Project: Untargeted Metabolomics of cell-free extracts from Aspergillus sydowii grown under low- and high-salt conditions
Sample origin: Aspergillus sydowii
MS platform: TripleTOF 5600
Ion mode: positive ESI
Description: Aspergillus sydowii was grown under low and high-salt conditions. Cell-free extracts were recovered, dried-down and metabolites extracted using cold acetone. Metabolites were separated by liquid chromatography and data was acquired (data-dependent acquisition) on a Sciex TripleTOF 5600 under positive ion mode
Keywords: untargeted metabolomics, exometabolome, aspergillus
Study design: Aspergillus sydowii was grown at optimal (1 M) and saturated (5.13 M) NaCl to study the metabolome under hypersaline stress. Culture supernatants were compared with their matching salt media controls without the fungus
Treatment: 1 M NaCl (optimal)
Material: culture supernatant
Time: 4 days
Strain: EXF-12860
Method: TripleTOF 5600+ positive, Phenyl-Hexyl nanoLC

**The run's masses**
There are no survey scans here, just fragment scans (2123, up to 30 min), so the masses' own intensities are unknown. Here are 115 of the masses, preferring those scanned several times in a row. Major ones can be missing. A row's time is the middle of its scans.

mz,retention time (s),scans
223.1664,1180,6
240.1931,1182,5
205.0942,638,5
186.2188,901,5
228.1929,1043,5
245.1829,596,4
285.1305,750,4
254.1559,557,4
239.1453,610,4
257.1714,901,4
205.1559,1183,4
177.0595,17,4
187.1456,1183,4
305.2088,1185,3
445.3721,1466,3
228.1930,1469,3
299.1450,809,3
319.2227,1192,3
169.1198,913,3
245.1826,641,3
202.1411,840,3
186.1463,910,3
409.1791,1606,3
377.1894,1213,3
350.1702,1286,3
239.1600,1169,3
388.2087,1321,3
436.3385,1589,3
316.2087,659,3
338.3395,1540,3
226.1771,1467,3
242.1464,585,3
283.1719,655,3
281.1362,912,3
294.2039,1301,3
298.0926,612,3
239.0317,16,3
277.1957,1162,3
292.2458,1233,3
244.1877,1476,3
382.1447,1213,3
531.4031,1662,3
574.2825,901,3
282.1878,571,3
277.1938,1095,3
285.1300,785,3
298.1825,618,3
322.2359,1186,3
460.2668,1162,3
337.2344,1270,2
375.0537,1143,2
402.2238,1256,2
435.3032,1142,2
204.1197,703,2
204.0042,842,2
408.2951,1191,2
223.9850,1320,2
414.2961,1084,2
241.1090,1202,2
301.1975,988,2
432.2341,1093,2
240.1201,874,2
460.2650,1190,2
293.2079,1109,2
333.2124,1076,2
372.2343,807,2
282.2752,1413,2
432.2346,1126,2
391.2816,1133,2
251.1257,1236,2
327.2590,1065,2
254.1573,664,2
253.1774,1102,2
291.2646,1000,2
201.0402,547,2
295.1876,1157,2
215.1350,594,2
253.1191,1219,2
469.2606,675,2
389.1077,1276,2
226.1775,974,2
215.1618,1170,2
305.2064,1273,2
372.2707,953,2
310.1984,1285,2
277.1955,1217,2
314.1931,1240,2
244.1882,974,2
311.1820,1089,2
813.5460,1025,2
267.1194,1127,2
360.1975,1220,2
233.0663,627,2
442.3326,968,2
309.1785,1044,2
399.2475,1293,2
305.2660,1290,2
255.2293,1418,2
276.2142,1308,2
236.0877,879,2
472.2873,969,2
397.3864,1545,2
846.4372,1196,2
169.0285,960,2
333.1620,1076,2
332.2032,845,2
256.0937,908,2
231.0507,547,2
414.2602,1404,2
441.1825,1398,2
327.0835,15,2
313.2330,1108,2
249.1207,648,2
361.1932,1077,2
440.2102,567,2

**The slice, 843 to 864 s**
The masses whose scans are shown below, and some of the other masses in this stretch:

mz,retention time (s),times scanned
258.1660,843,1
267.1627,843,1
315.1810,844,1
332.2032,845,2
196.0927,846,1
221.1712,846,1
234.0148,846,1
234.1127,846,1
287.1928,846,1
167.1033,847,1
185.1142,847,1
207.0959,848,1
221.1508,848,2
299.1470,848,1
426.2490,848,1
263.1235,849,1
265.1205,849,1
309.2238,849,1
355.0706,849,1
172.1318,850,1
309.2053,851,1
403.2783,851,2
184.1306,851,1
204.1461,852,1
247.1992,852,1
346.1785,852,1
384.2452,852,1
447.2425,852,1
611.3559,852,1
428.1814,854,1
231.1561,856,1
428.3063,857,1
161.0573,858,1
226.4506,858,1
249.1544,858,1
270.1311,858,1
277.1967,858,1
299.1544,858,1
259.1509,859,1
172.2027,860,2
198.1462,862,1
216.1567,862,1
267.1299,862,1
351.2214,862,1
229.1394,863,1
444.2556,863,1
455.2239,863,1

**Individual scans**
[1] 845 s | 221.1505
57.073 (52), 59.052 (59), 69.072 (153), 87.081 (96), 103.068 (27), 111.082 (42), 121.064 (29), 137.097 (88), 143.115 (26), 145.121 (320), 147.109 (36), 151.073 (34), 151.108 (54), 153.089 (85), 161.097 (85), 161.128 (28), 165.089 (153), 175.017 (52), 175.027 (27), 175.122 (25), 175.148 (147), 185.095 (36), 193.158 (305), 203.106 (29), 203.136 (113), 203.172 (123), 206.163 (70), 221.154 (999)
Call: Mass differences fit CO to 193.158, C4H8 to 165.089, C5H8 to 153.089. C14H21O2+; most likely C14H20O2 as [M+H]+. No structure assigned. A better scan would help confirm this. Estimated probability 0.80.
Structure candidates for C14H20O2 [M+H]+, most likely first:
2,2,5,7,8-Pentamethyl-6-chromanol, Cc1c(C)c2c(c(C)c1O)CCC(C)(C)O2 (0.31)
2,3,5-trimethyl-6-(3-methylbut-2-enyl)benzene-1,4-diol, CC(C)=CCc1c(C)c(O)c(C)c(C)c1O (0.05)
6-methoxy-2,2,7,8-tetramethyl-3,4-dihydrochromene, COc1cc2c(c(C)c1C)OC(C)(C)CC2 (0.05)
not listed (0.59)

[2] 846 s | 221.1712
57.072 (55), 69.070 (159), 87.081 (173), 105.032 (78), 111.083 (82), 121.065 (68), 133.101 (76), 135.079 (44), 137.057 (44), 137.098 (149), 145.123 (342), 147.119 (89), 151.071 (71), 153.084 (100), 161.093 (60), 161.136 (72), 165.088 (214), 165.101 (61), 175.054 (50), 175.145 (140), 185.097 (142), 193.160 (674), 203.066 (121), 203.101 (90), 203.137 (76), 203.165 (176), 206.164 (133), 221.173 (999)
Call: Small ions: 57.072 C4H9+. No confident formula. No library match.

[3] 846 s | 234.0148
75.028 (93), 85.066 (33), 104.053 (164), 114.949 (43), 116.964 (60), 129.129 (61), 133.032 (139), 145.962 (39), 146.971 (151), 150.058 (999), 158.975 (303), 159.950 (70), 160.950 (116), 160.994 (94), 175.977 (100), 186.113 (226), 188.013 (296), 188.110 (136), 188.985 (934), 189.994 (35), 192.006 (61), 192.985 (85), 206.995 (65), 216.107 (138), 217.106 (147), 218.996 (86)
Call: Reads as calcium adduct ion (CaC8H11O4Na+). Estimated probability 0.65.

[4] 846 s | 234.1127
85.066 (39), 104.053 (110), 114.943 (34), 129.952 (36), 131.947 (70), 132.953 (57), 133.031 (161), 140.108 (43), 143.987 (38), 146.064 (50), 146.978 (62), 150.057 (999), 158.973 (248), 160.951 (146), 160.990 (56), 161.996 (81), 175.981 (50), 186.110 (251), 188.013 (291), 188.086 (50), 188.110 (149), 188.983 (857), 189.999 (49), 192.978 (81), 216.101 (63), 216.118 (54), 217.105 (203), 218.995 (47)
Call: Reads as calcium adduct ion (CaC10H21NONa+). Estimated probability 0.70.

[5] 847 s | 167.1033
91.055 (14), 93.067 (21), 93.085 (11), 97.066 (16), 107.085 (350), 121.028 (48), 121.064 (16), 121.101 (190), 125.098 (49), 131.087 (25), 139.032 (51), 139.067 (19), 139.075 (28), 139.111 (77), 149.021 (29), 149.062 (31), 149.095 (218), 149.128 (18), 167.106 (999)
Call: Tentative composition C8H16NaO2+. Estimated probability 0.67.

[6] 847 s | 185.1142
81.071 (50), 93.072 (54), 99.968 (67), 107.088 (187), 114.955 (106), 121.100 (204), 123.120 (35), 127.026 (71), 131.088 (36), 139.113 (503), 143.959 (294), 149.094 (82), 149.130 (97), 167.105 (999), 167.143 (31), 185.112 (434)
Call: Mass differences fit H2O to 167.105. Small ions: 93.072 C7H9+. No confident formula. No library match.

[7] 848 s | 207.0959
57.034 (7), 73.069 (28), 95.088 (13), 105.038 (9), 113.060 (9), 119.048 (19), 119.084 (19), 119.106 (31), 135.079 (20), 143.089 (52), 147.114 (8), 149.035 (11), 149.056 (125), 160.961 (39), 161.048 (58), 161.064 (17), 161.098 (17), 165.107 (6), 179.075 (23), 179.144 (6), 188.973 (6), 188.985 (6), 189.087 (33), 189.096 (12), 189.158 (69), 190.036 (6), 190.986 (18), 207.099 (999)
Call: Mass differences fit H2O to 189.087. No confident formula. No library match.

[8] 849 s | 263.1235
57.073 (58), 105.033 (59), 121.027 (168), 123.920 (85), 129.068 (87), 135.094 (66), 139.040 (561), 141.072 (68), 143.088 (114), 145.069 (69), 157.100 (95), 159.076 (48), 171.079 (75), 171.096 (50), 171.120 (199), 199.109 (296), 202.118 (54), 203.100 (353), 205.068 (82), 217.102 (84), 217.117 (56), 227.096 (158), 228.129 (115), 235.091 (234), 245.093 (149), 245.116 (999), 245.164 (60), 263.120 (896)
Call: Mass differences fit H2O to 245.116, C2H4 to 235.091, CH2O2 + H2O to 199.109. No confident formula. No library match.

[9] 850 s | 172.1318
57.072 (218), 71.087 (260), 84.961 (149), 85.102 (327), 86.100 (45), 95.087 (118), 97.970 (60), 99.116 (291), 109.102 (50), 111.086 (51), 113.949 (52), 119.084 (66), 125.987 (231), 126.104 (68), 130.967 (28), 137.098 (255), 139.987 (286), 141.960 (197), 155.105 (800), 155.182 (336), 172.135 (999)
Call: Mass differences fit NH3 to 155.105. Fragments: 99.116 C7H15+, 85.102 C6H13+. Tentative composition C9H18NO2+.

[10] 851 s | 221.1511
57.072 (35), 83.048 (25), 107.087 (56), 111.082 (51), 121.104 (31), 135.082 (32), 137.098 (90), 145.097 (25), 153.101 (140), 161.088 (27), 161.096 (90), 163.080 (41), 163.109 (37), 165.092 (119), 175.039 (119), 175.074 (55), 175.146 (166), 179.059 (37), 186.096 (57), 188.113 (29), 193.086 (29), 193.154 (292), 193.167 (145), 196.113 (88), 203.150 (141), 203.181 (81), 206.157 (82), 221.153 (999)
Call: Mass differences fit CH2O2 to 175.146. Ion formula C14H21O2+; adduct and structure open. A better scan would help confirm this.

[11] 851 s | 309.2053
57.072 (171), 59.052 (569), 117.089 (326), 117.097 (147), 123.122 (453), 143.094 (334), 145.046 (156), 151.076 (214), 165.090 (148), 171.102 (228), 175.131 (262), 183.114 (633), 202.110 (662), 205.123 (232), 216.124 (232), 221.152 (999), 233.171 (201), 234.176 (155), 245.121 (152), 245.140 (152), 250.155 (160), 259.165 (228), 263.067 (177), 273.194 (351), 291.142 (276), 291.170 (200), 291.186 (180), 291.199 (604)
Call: Mass differences fit C2H5NO2 to 234.176. No confident formula. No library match.

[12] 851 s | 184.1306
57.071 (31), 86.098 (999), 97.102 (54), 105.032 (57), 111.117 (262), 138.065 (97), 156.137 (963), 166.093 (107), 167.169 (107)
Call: Peaks explained: 156.137 C9H18NO+, 86.098 C5H12N+. Ion formula C10H18NO2+; adduct and structure open. Estimated probability 1.00.
Structure candidates for C10H19NO3 [M+H-H2O]+, most likely first:
C4:0 N-Acyl Leucine, CCCC(=O)NC(CC(C)C)C(=O)O (0.07)
N-butyryl-isoleucine, CCCC(=O)NC(C(=O)O)C(C)CC (0.04)
not listed (0.89)

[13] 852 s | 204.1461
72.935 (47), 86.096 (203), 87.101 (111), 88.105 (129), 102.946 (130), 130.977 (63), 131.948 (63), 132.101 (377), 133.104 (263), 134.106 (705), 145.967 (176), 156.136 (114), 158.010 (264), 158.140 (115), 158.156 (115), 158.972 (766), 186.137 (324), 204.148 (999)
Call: Mass differences fit H2O to 186.137, CH2O2 to 158.140. Small ions: 86.096 C5H12N+. Often a marker: 86.096 (leucine or isoleucine immonium); isomers are possible. No confident formula. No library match.

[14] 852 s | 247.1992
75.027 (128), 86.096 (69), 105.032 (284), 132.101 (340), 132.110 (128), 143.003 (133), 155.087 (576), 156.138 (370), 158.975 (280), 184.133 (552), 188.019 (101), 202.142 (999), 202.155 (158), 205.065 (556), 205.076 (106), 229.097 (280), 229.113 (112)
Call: Mass differences fit C2H7N to 202.142, C3H9NO2 to 156.138. Small ions: 86.096 C5H12N+. No confident formula. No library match.

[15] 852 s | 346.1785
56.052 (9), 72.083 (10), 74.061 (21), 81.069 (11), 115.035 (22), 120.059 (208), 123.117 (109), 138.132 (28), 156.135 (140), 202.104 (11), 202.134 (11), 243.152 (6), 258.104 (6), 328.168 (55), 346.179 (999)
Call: Mass differences fit H2O to 328.168. Small ions: 74.061 C3H8NO+. No confident formula. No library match.

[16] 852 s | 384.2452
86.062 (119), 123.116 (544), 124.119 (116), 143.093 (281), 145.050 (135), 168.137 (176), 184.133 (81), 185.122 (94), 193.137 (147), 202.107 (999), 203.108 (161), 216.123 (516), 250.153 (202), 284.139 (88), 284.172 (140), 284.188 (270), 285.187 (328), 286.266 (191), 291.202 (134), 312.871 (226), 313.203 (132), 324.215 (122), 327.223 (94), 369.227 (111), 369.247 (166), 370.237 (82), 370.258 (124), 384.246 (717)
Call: Mass differences fit H3PO4 to 286.266. Small ions: 86.062 C4H8NO+. No confident formula. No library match.

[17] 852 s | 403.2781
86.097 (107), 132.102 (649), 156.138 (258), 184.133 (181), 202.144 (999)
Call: Peaks explained: 202.144 C10H20NO3+, 156.138 C9H18NO+, 132.102 C6H14NO2+. Ion formula C20H39N2O6+; adduct and structure open. Estimated probability 1.00. Class: Carboxylic acids and derivatives.

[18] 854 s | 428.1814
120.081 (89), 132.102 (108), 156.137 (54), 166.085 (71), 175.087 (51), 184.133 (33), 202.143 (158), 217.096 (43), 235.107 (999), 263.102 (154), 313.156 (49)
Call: Likely Asp-Phe-Phe, NC(CC(=O)O)C(=O)NC(Cc1ccccc1)C(=O)NC(Cc1ccccc1)C(=O)O or a close isomer (C22H25N3O6, [M+H]+). Estimated probability 0.74. Class: Polypeptides.

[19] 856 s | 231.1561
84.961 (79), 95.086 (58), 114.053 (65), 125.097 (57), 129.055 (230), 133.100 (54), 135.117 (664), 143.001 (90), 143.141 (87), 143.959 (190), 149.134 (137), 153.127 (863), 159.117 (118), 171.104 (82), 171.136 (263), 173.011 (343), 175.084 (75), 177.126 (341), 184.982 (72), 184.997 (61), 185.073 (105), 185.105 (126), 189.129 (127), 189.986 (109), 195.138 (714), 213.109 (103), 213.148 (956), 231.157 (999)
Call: Mass differences fit 3 H2O to 177.126, C2H4O2 to 171.136. Formula candidates: C12H23O4+ 0.83. If right, neutral C12H22O4, [M+H]+. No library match.

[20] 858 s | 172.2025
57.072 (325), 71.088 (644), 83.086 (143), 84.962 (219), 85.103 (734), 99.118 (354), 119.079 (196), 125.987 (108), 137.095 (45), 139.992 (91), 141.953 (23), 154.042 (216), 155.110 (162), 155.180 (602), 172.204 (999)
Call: No confident formula. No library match.

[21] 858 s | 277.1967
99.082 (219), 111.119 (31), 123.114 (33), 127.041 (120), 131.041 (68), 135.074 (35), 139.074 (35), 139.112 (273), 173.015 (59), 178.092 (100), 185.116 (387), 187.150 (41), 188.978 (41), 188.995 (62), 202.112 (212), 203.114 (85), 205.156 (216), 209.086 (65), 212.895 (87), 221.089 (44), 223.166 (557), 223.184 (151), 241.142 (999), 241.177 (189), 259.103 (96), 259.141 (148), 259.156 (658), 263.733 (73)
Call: Mass differences fit 2 H2O to 241.177, 3 H2O to 223.166. No confident formula. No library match.

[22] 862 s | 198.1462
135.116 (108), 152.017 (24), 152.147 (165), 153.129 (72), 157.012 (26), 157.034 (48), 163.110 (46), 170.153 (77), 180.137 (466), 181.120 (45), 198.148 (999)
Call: Mass differences fit H2O to 180.137, CO to 170.153. Ion formula C11H20NO2+; adduct and structure open. A better scan would help confirm this. Estimated probability 0.98.
Structure candidates for C11H19NO2 [M+H]+, most likely first:
azacyclododecane-2,12-dione, O=C1CCCCCCCCCC(=O)N1 (0.10)
not listed (0.90)

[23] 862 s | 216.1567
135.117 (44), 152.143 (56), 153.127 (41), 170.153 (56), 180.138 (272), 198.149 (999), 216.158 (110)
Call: C11H22NO3+; most likely C11H21NO3 as [M+H]+. No structure assigned. Estimated probability 0.96.
Structure candidates for C11H21NO3 [M+H]+, most likely first:
11-amino-11-oxoundecanoic acid, NC(=O)CCCCCCCCCC(=O)O (in silico) (0.19)
11-amino-2-oxoundecanoic acid, NCCCCCCCCCC(=O)C(=O)O (0.03)
not listed (0.78)

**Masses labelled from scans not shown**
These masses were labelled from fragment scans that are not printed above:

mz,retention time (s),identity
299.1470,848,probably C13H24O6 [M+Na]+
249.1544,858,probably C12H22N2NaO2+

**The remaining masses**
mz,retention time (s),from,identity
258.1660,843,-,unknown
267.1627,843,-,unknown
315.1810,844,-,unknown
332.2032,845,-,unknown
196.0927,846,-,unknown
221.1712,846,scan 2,unknown
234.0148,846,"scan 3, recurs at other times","probably a calcium adduct ion (perhaps background, or a peak's tail)"
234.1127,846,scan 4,probably a calcium adduct ion
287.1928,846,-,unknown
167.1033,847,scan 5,tentatively C8H16NaO2+
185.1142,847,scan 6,unknown
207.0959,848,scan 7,unknown
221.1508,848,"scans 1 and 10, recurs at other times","probably C14H20O2 [M+H]+ (perhaps background, or a peak's tail)"
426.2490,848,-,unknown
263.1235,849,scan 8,unknown
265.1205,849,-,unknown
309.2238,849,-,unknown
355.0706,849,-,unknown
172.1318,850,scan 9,tentatively C9H18NO2+
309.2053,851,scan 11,unknown
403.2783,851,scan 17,C20H39N2O6+
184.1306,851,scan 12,C10H18NO2+
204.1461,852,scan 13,unknown
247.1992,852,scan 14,unknown
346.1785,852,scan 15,unknown
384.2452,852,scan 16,unknown
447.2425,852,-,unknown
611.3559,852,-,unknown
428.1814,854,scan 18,"likely Asp-Phe-Phe or an isomer, C22H25N3O6 [M+H]+"
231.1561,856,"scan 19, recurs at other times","unknown (perhaps background, or a peak's tail)"
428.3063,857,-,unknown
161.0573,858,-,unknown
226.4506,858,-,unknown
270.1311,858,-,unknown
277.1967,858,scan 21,unknown
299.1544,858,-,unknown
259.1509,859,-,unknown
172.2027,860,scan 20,unknown
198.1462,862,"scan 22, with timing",probably [M+H-H2O]+ of the molecule that gives 216.1567 (C11H21NO3)
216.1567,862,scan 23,probably C11H21NO3 [M+H]+
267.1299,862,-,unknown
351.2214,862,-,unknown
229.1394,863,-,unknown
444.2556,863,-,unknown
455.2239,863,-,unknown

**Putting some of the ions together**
- At 862 s, 2 masses probably come from one molecule, C11H21NO3: 216.1567 [M+H]+ and 198.1462 [M+H-H2O]+.